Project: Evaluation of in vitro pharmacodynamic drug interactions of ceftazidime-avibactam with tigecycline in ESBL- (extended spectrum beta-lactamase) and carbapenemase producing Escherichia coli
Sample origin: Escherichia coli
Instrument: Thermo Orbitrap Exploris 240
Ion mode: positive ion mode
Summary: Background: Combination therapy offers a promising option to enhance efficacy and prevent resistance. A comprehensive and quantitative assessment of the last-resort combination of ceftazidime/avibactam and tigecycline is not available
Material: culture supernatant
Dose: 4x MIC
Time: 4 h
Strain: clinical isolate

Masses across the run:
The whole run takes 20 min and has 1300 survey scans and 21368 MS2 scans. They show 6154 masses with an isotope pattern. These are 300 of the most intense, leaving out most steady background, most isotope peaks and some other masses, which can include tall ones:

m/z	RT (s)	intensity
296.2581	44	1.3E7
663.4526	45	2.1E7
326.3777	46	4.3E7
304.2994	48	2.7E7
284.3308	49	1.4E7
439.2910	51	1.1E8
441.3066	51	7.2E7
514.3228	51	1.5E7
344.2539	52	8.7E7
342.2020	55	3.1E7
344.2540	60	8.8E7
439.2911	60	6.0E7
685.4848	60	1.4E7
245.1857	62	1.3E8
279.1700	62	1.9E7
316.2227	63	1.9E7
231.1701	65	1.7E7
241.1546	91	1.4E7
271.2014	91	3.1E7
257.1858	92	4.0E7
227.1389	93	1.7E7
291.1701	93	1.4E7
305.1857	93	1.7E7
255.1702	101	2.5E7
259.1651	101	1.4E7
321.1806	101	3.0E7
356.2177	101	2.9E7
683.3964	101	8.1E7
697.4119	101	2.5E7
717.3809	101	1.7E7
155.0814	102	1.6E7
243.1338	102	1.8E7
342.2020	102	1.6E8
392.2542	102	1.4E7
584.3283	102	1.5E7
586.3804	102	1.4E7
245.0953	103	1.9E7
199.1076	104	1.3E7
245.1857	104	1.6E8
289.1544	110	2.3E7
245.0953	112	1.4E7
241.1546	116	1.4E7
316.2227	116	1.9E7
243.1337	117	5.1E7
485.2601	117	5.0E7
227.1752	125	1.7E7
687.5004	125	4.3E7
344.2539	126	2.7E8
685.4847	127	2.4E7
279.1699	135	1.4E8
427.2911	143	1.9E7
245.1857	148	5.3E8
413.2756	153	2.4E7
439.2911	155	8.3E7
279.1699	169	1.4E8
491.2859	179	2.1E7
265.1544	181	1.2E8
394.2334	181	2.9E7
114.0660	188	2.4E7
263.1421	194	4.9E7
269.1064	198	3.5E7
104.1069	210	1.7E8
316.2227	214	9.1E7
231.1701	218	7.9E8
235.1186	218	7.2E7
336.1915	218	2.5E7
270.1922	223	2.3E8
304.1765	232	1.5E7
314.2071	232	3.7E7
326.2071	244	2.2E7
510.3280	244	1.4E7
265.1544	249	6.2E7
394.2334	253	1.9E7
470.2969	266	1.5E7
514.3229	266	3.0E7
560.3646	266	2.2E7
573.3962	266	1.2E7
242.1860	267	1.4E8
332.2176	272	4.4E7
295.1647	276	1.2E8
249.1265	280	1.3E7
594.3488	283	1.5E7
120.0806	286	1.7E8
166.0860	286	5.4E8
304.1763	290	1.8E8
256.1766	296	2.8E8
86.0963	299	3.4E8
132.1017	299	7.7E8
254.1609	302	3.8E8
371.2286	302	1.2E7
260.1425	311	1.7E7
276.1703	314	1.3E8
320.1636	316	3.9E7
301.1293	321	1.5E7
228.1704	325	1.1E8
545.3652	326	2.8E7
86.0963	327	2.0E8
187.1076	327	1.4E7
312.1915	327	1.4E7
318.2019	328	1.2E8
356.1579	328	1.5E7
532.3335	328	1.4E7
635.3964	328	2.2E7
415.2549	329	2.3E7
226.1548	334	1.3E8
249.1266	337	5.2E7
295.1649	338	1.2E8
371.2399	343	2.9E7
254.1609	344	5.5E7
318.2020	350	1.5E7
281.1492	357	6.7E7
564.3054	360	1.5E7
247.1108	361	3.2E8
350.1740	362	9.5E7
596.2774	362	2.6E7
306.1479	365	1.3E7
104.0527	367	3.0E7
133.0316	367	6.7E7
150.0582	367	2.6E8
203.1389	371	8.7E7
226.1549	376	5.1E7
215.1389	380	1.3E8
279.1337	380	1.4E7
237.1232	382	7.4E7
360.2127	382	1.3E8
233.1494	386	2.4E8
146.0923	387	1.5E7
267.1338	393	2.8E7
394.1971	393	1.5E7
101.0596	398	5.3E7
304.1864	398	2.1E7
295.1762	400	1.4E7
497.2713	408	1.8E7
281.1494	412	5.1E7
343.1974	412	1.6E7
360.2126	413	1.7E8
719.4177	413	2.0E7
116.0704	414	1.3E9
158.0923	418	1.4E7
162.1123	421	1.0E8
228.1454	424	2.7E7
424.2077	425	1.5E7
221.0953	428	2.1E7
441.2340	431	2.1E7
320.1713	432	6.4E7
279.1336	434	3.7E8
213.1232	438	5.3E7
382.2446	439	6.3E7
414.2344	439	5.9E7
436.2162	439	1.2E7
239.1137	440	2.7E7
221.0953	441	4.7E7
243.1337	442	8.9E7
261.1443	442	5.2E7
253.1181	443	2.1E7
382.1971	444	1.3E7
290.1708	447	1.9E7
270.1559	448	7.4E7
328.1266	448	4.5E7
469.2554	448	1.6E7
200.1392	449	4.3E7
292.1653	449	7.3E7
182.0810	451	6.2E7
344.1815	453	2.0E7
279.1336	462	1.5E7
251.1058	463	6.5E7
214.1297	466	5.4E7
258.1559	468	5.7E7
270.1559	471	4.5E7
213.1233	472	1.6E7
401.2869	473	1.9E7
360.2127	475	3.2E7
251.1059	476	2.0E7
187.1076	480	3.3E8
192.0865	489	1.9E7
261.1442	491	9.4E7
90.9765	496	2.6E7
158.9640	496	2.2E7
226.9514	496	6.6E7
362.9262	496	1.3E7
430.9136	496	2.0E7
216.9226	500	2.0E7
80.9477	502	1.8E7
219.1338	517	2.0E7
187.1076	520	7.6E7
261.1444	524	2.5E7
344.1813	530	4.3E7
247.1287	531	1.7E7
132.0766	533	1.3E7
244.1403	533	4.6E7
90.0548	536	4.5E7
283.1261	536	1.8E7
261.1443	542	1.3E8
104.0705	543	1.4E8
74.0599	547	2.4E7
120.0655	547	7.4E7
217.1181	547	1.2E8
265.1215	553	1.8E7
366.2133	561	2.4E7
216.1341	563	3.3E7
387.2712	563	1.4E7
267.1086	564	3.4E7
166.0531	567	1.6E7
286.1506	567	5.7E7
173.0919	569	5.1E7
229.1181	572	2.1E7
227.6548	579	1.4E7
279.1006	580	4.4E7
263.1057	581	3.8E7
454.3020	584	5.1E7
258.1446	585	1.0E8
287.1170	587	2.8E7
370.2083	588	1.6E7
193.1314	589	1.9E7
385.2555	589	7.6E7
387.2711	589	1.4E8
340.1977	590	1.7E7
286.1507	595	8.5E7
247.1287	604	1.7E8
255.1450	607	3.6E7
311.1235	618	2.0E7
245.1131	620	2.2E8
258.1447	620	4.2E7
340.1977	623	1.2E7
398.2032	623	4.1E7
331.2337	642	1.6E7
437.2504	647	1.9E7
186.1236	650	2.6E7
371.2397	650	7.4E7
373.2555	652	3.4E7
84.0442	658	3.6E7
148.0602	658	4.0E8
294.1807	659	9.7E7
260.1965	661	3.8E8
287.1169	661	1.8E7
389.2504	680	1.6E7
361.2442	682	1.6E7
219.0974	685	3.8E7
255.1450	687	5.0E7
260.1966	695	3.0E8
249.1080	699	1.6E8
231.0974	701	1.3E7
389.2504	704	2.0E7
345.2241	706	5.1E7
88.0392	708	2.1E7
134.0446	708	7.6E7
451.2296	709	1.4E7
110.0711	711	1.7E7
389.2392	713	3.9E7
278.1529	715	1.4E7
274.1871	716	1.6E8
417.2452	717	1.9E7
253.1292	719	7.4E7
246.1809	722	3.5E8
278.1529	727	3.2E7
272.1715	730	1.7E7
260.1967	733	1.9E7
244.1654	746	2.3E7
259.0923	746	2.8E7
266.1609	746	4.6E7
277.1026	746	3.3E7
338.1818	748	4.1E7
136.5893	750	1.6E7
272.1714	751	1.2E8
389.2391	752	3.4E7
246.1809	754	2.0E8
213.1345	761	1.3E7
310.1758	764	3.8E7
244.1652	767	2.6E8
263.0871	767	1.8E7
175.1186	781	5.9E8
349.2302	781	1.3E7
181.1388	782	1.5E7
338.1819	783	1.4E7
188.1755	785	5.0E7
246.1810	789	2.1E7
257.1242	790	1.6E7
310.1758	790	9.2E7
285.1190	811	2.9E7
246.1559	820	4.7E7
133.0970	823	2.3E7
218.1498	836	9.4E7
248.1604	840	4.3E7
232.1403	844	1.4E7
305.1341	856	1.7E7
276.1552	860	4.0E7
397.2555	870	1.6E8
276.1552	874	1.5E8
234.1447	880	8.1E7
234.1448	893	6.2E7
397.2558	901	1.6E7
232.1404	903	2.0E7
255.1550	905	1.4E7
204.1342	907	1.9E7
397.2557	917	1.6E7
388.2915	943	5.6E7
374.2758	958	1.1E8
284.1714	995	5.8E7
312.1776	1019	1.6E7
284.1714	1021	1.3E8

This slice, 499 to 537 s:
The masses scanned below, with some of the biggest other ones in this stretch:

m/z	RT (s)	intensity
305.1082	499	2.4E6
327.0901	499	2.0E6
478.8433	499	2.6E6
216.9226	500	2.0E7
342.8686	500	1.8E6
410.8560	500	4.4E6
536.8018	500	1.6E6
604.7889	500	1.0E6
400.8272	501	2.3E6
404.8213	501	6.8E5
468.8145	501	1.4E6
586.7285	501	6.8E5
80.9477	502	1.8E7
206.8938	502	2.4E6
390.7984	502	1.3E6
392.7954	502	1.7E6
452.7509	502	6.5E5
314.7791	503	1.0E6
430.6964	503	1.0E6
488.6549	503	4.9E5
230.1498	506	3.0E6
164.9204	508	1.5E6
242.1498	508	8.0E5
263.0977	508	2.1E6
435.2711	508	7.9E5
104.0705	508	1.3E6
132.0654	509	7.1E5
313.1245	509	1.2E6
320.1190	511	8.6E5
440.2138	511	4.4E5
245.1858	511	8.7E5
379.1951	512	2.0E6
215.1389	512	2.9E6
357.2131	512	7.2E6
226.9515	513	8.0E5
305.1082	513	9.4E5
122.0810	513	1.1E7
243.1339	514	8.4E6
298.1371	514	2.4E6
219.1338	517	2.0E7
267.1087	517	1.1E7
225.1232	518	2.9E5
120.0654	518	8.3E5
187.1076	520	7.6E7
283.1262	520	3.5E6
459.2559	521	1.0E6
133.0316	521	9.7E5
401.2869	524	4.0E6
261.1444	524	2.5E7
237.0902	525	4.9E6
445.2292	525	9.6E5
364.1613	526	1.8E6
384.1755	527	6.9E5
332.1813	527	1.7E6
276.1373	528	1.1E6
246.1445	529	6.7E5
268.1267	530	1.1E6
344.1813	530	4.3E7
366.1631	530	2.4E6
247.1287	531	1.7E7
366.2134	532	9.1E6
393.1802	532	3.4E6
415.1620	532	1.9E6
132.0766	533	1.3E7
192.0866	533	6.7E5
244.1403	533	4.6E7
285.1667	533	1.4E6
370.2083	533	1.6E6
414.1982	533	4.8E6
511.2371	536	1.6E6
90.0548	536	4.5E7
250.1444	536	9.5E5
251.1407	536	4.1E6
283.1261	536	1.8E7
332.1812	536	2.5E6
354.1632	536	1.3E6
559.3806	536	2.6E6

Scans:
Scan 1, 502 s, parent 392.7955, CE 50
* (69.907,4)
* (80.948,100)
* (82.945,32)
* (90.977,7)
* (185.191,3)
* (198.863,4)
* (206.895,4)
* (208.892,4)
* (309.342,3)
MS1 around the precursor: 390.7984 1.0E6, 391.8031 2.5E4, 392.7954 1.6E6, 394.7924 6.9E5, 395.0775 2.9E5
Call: Likely inorganic or metal-containing ion.

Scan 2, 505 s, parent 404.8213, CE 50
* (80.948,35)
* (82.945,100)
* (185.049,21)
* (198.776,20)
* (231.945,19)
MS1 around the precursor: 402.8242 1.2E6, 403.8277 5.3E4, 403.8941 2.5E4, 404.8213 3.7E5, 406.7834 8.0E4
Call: Likely inorganic or metal-containing ion.

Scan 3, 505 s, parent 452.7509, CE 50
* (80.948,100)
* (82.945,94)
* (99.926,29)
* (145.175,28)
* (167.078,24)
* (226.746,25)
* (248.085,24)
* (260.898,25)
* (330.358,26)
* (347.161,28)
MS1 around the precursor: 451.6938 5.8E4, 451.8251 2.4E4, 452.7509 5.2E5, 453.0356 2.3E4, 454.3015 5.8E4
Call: Likely inorganic or metal-containing ion. This scan alone may not settle the call.

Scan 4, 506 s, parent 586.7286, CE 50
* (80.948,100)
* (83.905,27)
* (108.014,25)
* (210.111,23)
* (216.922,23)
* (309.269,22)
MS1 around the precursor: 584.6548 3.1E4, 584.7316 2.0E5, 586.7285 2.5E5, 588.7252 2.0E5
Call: Likely inorganic or metal-containing ion. This scan alone may not settle the call.

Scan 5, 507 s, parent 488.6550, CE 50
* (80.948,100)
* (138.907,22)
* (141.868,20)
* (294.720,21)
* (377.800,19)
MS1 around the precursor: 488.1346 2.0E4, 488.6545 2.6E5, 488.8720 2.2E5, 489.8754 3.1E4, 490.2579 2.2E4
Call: Likely inorganic or metal-containing ion.

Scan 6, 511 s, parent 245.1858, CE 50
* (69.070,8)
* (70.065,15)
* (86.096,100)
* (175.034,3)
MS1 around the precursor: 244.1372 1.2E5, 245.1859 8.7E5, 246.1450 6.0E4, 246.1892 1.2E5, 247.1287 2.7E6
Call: [M+H]+ of C12H24N2O3; a weak lead is H-Leu-Ile-OH, CCC(C)C(NC(=O)C(N)CC(C)C)C(=O)O or something close to it. Likely class: Carboxylic acids and derivatives.
Annotated peaks: m/z 86.096 C5H12N+ (loss of C7H13NO3) | m/z 70.065 C4H8N+ (loss of C8H17NO3) | m/z 69.070 C5H9+ (loss of C7H16N2O3)

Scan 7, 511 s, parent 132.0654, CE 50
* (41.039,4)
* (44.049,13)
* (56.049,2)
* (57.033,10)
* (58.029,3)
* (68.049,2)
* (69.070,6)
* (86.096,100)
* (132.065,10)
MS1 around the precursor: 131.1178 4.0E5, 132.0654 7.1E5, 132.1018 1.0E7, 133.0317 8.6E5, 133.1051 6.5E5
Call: The ion is C5H10NO3+. Some main peaks are unassigned, so the spectrum may be mixed. The spectrum may be mixed.

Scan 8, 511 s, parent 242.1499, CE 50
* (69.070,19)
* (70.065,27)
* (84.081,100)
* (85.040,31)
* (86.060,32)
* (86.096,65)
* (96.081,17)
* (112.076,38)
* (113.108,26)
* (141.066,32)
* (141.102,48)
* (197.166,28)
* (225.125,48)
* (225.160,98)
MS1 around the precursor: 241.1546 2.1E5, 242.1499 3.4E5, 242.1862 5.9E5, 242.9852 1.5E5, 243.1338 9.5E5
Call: [M+H]+ of C11H19N3O3; a weak lead is CC(C)CC1NC(=O)C(CCC(N)=O)NC1=O or something close to it. The spectrum may be mixed.
Annotated peaks: m/z 141.102 C7H13N2O+ (loss of C4H7NO2) | m/z 141.066 C6H9N2O2+ (loss of C5H11NO) | m/z 113.108 C6H13N2+ (loss of C5H7NO3) | m/z 112.076 C6H10NO+ (loss of C5H10N2O2) | m/z 96.081 C6H10N+ (loss of C5H10N2O3) | m/z 86.096 C5H12N+ (loss of C6H8N2O3) | m/z 86.060 C4H8NO+ (loss of C7H12N2O2) | m/z 85.040 C3H5N2O+ (loss of C8H15NO2) | m/z 84.081 C5H10N+ (loss of C6H10N2O3) | m/z 70.065 C4H8N+ (loss of C7H12N2O3) | m/z 69.070 C5H9+ (loss of C6H11N3O3)
Chance of each structure for C11H19N3O3 [M+H]+: CC(C)CC1NC(=O)C(CCC(N)=O)NC1=O 39% | NCCCCC1NC(=O)C2CC(O)CN2C1=O (in silico) 3% | other 58%

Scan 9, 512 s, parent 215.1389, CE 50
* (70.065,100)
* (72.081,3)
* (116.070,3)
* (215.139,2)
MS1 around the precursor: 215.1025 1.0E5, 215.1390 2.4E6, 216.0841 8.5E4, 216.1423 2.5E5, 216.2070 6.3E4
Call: [M+H]+ of C10H18N2O3; probably H-Pro-Val-OH, CC(C)C(NC(=O)C1CCCN1)C(=O)O or a near isomer.
Annotated peaks: m/z 215.139 precursor | m/z 70.065 C4H8N+ (loss of C6H11NO3)

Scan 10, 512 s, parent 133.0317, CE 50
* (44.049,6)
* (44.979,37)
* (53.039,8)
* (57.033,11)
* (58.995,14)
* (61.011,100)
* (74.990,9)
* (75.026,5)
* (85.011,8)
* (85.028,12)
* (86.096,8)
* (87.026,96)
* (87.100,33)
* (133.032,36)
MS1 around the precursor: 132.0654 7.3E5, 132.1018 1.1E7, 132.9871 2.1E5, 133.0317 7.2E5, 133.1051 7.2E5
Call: Likely formula C5H8O2S ([M+H]+, ion C5H9O2S+). The spectrum may be mixed.
Annotated peaks: m/z 133.032 precursor | m/z 87.026 C4H7S+ (loss of CH2O2) | m/z 85.028 C4H5O2+ (loss of CH4S) | m/z 85.011 C4H5S+ (loss of CH4O2) | m/z 75.026 C3H7S+ (loss of C2H2O2) | m/z 74.990 C2H3OS+ (loss of C3H6O) | m/z 61.011 C2H5S+ (loss of C3H4O2) | m/z 58.995 C2H3S+ (loss of C3H6O2) | m/z 57.033 C3H5O+ (loss of C2H4OS) | m/z 53.039 C4H5+ (loss of CH4O2S) | m/z 44.979 CHS+ (loss of C4H8O2)
Chance of each structure for C5H8O2S [M+H]+: 3-methylsulfanyloxolan-2-one, CSC1CCOC1=O 19% | other 81%

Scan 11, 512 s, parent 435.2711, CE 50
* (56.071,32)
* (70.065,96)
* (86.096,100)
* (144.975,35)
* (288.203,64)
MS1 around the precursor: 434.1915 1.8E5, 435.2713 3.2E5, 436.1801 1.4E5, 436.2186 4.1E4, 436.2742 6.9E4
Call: Ion formula probably C21H35N6O4+.
Annotated peaks: m/z 288.203 C12H26N5O3+ (loss of C9H9NO) | m/z 86.096 C5H12N+ | m/z 70.065 C4H8N+

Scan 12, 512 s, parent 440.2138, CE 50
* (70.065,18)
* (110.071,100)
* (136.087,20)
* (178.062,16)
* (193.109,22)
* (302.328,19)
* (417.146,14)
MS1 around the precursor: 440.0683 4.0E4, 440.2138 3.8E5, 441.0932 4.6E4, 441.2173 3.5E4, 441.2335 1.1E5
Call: Ion formula probably C19H30N5O7+. Another ion of the same compound would help confirm this.
Annotated peaks: m/z 193.109 C9H13N4O+ | m/z 178.062 C10H10O3+• | m/z 136.087 C7H10N3+ | m/z 110.071 C5H8N3+ | m/z 70.065 C4H8N+

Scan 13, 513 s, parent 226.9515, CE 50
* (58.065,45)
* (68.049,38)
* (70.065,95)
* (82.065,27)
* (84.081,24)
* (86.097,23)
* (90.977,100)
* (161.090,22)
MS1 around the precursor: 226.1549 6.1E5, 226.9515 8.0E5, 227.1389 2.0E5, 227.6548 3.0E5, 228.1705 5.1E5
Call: Likely salt cluster ion. This scan alone may not settle the call.

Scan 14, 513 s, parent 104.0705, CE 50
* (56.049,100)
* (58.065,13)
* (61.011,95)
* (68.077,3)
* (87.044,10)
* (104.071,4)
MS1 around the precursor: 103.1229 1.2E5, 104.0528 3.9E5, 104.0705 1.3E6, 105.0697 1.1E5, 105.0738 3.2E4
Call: Likely formula C4H9NO2 ([M+H]+, ion C4H10NO2+).
Annotated peaks: m/z 104.071 precursor | m/z 87.044 C4H7O2+ (loss of NH3) | m/z 58.065 C3H8N+ (loss of CH2O2) | m/z 56.049 C3H6N+ (loss of CH4O2)
Chance of each structure for C4H9NO2 [M+H]+: (3-aminooxetan-3-yl)methanol, NC1(CO)COC1 11% | other 89%

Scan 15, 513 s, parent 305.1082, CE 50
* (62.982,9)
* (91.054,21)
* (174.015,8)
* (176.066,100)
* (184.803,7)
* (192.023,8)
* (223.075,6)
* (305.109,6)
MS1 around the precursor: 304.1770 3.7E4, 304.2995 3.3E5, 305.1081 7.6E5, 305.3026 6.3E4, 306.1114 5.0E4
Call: Losses from the precursor: C5H7NO3 to 176.066. Fragments with one fitting formula: 91.054 C7H7+. Possible markers: 91.054 (benzyl or tropylium). Ranked ion formulas (unconfirmed): C12H22N2O3PS+, score 0.29.

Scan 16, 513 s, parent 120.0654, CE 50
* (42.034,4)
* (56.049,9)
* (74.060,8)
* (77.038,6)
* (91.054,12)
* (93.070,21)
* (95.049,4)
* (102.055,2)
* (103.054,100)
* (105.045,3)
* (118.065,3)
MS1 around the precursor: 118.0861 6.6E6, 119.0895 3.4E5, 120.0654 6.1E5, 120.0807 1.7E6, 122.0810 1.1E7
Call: The ion is C4H10NO3+. The spectrum may be mixed.

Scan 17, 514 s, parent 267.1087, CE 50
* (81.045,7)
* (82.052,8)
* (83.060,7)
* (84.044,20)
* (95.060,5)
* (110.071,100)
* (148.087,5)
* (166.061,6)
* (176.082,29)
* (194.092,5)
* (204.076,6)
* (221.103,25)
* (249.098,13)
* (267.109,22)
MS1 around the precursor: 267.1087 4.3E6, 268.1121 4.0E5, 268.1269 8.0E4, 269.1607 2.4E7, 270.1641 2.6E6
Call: [M+H]+ of C11H14N4O4; a weak lead is O=C1CCC(C(=O)NC(Cc2cnc[nH]2)C(=O)O)N1 or something close to it. Likely class: Carboxylic acids and derivatives.
Annotated peaks: m/z 267.109 precursor | m/z 249.098 C11H13N4O3+ (loss of H2O) | m/z 221.103 C10H13N4O2+ (loss of CH2O2) | m/z 204.076 C10H10N3O2+ (loss of CH5NO2) | m/z 194.092 C9H12N3O2+ (loss of C2H3NO2) | m/z 176.082 C9H10N3O+ (loss of C2H5NO3) | m/z 166.061 C7H8N3O2+ (loss of C4H7NO2) | m/z 148.087 C8H10N3+ (loss of C3H5NO4) | m/z 110.071 C5H8N3+ (loss of C6H7NO4) | m/z 95.060 C5H7N2+ (loss of C6H8N2O4) | m/z 84.044 C4H6NO+ (loss of C7H9N3O3) | m/z 83.060 C4H7N2+ (loss of C7H8N2O4) | m/z 81.045 C4H5N2+ (loss of C7H10N2O4)
Chance of each structure for C11H14N4O4 [M+H]+: O=C1CCC(C(=O)NC(Cc2cnc[nH]2)C(=O)O)N1 36% | other 64%

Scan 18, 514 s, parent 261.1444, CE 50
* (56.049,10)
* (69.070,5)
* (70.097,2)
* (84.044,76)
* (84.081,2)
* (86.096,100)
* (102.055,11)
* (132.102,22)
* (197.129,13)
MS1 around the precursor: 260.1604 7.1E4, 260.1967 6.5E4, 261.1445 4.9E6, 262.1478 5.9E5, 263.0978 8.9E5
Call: [M+H]+ of C11H20N2O5; a weak lead is 2-[[(4S)-4-amino-4-carboxybutanoyl]amino]hexanoic acid, CCCCC(NC(=O)CCC(N)C(=O)O)C(=O)O or something close to it. Likely class: Carboxylic acids and derivatives.
Annotated peaks: m/z 197.129 C10H17N2O2+ (loss of CH2O2 + H2O) | m/z 132.102 C6H14NO2+ (loss of C5H7NO3) | m/z 102.055 C4H8NO2+ (loss of C7H13NO3) | m/z 86.096 C5H12N+ (loss of C6H9NO5) | m/z 84.044 C4H6NO+ (loss of C7H15NO4) | m/z 69.070 C5H9+ (loss of C6H12N2O5) | m/z 56.049 C3H6N+

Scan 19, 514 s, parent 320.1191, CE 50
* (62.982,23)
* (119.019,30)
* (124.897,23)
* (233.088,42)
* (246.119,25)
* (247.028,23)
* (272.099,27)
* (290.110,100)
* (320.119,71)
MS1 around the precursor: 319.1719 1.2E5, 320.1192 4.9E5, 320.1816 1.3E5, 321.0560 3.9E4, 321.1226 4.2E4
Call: Losses from the precursor: CH2O to 290.110, C2H2O3 to 246.119.

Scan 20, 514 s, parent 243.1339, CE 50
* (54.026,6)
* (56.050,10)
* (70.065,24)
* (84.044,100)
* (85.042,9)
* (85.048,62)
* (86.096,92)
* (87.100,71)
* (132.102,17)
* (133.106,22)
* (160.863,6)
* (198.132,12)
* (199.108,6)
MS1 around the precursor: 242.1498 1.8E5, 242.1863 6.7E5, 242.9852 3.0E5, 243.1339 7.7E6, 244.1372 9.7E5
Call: Ion formula probably C11H19N2O4+. Likely class: Carboxylic acids and derivatives.
Annotated peaks: m/z 199.108 C9H15N2O3+ (loss of C2H4O) | m/z 132.102 C6H14NO2+ (loss of C5H5NO2) | m/z 86.096 C5H12N+ (loss of C6H7NO4) | m/z 84.044 C4H6NO+ (loss of C7H13NO3) | m/z 70.065 C4H8N+ (loss of C7H11NO4) | m/z 56.050 C3H6N+ (loss of C8H13NO4)

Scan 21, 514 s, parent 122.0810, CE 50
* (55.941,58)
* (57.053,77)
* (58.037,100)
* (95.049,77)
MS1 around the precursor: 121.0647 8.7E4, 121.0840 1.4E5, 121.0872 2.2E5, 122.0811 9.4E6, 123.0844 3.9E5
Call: The ion is C4H12NO3+. Some main peaks are unassigned, so the spectrum may be mixed.

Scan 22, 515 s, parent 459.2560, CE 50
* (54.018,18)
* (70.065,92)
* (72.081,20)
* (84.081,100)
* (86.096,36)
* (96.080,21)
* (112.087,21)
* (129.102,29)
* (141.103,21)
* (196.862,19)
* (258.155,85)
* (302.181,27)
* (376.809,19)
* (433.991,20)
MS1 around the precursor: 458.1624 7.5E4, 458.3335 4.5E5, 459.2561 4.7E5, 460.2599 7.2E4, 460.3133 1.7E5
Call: Ion formula probably C22H36N4NaO5+. Another ion of the same compound would help confirm this.
Annotated peaks: m/z 141.103 C7H13N2O+ | m/z 129.102 C6H13N2O+ | m/z 112.087 C5H10N3+ | m/z 96.080 C6H10N+ | m/z 86.096 C5H12N+ | m/z 84.081 C5H10N+ | m/z 72.081 C4H10N+ | m/z 70.065 C4H8N+

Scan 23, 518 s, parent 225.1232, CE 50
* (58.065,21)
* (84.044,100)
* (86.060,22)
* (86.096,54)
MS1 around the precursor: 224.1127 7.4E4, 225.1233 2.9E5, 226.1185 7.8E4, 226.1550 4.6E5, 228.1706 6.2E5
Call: Likely formula C11H16N2O3 ([M+H]+, ion C11H17N2O3+). Likely class: Carboxylic acids and derivatives.
Annotated peaks: m/z 86.096 C5H12N+ (loss of C6H5NO3) | m/z 86.060 C4H8NO+ (loss of C7H9NO2) | m/z 84.044 C4H6NO+ (loss of C7H11NO2) | m/z 58.065 C3H8N+ (loss of C8H9NO3)
Chance of each structure for C11H18N2O4 [M+H-H2O]+: Pyroglutamylleucine, CC(C)CC(NC(=O)C1CCC(=O)N1)C(=O)O 9% | CCC(C)C1NC(=O)CNC(=O)C(C)OC1=O (in silico) 4% | other 87%

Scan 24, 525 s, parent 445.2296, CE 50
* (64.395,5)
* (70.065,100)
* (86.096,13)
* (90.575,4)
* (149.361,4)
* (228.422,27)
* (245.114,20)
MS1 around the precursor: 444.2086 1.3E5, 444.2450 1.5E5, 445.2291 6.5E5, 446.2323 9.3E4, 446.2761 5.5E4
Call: Likely formula C19H32N4O8 ([M+H]+, ion C19H33N4O8+). Likely class: Polypeptides.
Annotated peaks: m/z 86.096 C5H12N+ | m/z 70.065 C4H8N+

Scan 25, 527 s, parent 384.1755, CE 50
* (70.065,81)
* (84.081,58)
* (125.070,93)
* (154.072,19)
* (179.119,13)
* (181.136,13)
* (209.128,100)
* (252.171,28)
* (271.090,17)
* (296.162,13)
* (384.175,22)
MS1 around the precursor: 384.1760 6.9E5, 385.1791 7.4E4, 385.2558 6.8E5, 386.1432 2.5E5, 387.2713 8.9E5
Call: Fragments with one fitting formula: 125.070 C6H9N2O+, 84.081 C5H10N+, 70.065 C4H8N+. Possible markers: 84.081 (lysine or pipecolate immonium), 70.065 (proline immonium).

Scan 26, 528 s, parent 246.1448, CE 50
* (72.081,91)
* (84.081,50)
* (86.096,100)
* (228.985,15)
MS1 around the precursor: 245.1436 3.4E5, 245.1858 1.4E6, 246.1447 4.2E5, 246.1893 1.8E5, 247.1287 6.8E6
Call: Ion formula probably C10H20N3O4+. Likely class: Carboxylic acids and derivatives.
Annotated peaks: m/z 86.096 C5H12N+ (loss of C5H8N2O4) | m/z 84.081 C5H10N+ (loss of C5H10N2O4) | m/z 72.081 C4H10N+ (loss of C6H10N2O4)
Chance of each structure for C10H19N3O4 [M+H]+: Ala-Val-Gly, CC(N)C(=O)NC(C(=O)NCC(=O)O)C(C)C 15% | other 85%

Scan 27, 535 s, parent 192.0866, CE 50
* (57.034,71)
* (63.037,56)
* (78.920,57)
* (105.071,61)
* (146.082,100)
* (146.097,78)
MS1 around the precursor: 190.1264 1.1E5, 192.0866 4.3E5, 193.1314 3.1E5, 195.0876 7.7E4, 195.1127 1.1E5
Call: Ion formula probably C7H14NO5+. Some main peaks are unassigned, so the spectrum may be mixed.

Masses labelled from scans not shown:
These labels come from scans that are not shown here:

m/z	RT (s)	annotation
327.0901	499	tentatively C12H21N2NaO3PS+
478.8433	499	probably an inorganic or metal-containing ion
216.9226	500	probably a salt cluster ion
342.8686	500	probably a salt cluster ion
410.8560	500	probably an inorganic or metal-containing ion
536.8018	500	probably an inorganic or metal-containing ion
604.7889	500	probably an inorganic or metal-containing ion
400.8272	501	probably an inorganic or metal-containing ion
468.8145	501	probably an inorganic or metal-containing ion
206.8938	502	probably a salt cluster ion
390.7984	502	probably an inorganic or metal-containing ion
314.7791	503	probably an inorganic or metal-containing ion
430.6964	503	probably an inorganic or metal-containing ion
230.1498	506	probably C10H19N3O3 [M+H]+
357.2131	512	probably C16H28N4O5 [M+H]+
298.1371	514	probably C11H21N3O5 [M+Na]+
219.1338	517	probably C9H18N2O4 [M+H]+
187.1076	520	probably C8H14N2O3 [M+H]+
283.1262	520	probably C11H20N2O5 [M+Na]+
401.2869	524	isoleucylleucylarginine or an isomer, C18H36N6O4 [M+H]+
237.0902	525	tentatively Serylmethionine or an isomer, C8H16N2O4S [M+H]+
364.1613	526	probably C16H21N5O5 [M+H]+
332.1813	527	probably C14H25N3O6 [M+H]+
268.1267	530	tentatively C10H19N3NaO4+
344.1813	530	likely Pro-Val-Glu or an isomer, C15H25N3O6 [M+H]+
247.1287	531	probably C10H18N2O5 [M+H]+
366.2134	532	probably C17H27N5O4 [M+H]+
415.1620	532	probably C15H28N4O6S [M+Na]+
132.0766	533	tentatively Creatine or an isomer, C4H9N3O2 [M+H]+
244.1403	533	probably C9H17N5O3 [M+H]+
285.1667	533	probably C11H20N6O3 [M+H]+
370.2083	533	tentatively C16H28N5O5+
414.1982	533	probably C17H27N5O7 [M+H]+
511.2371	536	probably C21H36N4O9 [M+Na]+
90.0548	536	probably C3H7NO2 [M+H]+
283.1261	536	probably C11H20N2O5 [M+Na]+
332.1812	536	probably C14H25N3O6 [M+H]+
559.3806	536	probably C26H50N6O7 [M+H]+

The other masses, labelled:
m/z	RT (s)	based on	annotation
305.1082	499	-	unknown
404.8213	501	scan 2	probably an inorganic or metal-containing ion
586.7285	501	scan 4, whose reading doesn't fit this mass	unknown
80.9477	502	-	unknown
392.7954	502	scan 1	probably an inorganic or metal-containing ion
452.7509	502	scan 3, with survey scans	probably an isotope peak of 450.7540
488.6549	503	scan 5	probably an inorganic or metal-containing ion
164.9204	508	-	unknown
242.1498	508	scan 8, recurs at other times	tentatively CC(C)CC1NC(=O)C(CCC(N)=O)NC1=O or an isomer, C11H19N3O3 [M+H]+ (the spectrum may be mixed) (perhaps background, or a peak's tail)
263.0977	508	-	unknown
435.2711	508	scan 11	tentatively C21H35N6O4+
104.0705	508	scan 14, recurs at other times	probably C4H9NO2 [M+H]+ (perhaps background, or a peak's tail)
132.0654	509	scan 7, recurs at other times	probably C5H10NO3+ (the spectrum may be mixed) (perhaps background, or a peak's tail)
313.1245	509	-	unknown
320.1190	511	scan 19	unknown
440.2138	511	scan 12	tentatively C19H30N5O7+
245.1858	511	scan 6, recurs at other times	tentatively H-Leu-Ile-OH or an isomer, C12H24N2O3 [M+H]+ (perhaps background, or a peak's tail)
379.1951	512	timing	probably [M+Na]+ of the molecule that gives 357.2131 (C16H28N4O5)
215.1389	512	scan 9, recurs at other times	likely H-Pro-Val-OH or an isomer, C10H18N2O3 [M+H]+ (perhaps background, or a peak's tail)
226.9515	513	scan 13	probably a salt cluster ion
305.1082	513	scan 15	unknown
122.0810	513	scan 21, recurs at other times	probably C4H12NO3+ (the spectrum may be mixed) (perhaps background, or a peak's tail)
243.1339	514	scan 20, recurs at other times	tentatively C11H19N2O4+ (perhaps background, or a peak's tail)
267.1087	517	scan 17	tentatively O=C1CCC(C(=O)NC(Cc2cnc[nH]2)C(=O)O)N1 or an isomer, C11H14N4O4 [M+H]+
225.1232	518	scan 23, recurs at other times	probably C11H16N2O3 [M+H]+ (perhaps background, or a peak's tail)
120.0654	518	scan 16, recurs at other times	probably C4H10NO3+ (the spectrum may be mixed) (perhaps background, or a peak's tail)
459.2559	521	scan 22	tentatively C22H36N4NaO5+
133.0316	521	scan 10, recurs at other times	probably C5H8O2S [M+H]+ (the spectrum may be mixed) (perhaps background, or a peak's tail)
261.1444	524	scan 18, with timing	probably [M+H]+ of the molecule that gives 283.1262 (C11H20N2O5)
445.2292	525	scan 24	probably C19H32N4O8 [M+H]+
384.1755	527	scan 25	unknown
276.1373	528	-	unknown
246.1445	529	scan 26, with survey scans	probably an isotope peak of 244.1403, and not the ion that its scan alone suggests
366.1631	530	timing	probably [M+Na]+ of the molecule that gives 344.1813 (likely Pro-Val-Glu or an isomer)
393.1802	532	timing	probably [M+H]+ of the molecule that gives 415.1620 (C15H28N4O6S)
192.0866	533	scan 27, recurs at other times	tentatively C7H14NO5+ (the spectrum may be mixed) (perhaps background, or a peak's tail)
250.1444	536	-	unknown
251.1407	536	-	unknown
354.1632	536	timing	probably [M+Na]+ of the molecule that gives 332.1812 (C14H25N3O6)

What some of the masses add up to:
- At 512 s, 2 masses probably come from one molecule, C16H28N4O5: 357.2131 [M+H]+ and 379.1951 [M+Na]+.
- At 520 s, 2 masses probably come from one molecule, C11H20N2O5: 283.1262 [M+Na]+ and 261.1444 [M+H]+.
- At 530 s, 2 masses probably come from one molecule, likely Pro-Val-Glu or an isomer (C15H25N3O6): 344.1813 [M+H]+ and 366.1631 [M+Na]+.
- At 532 s, 2 masses probably come from one molecule, C15H28N4O6S: 415.1620 [M+Na]+ and 393.1802 [M+H]+.
- At 536 s, 2 masses probably come from one molecule, C14H25N3O6: 332.1812 [M+H]+ and 354.1632 [M+Na]+.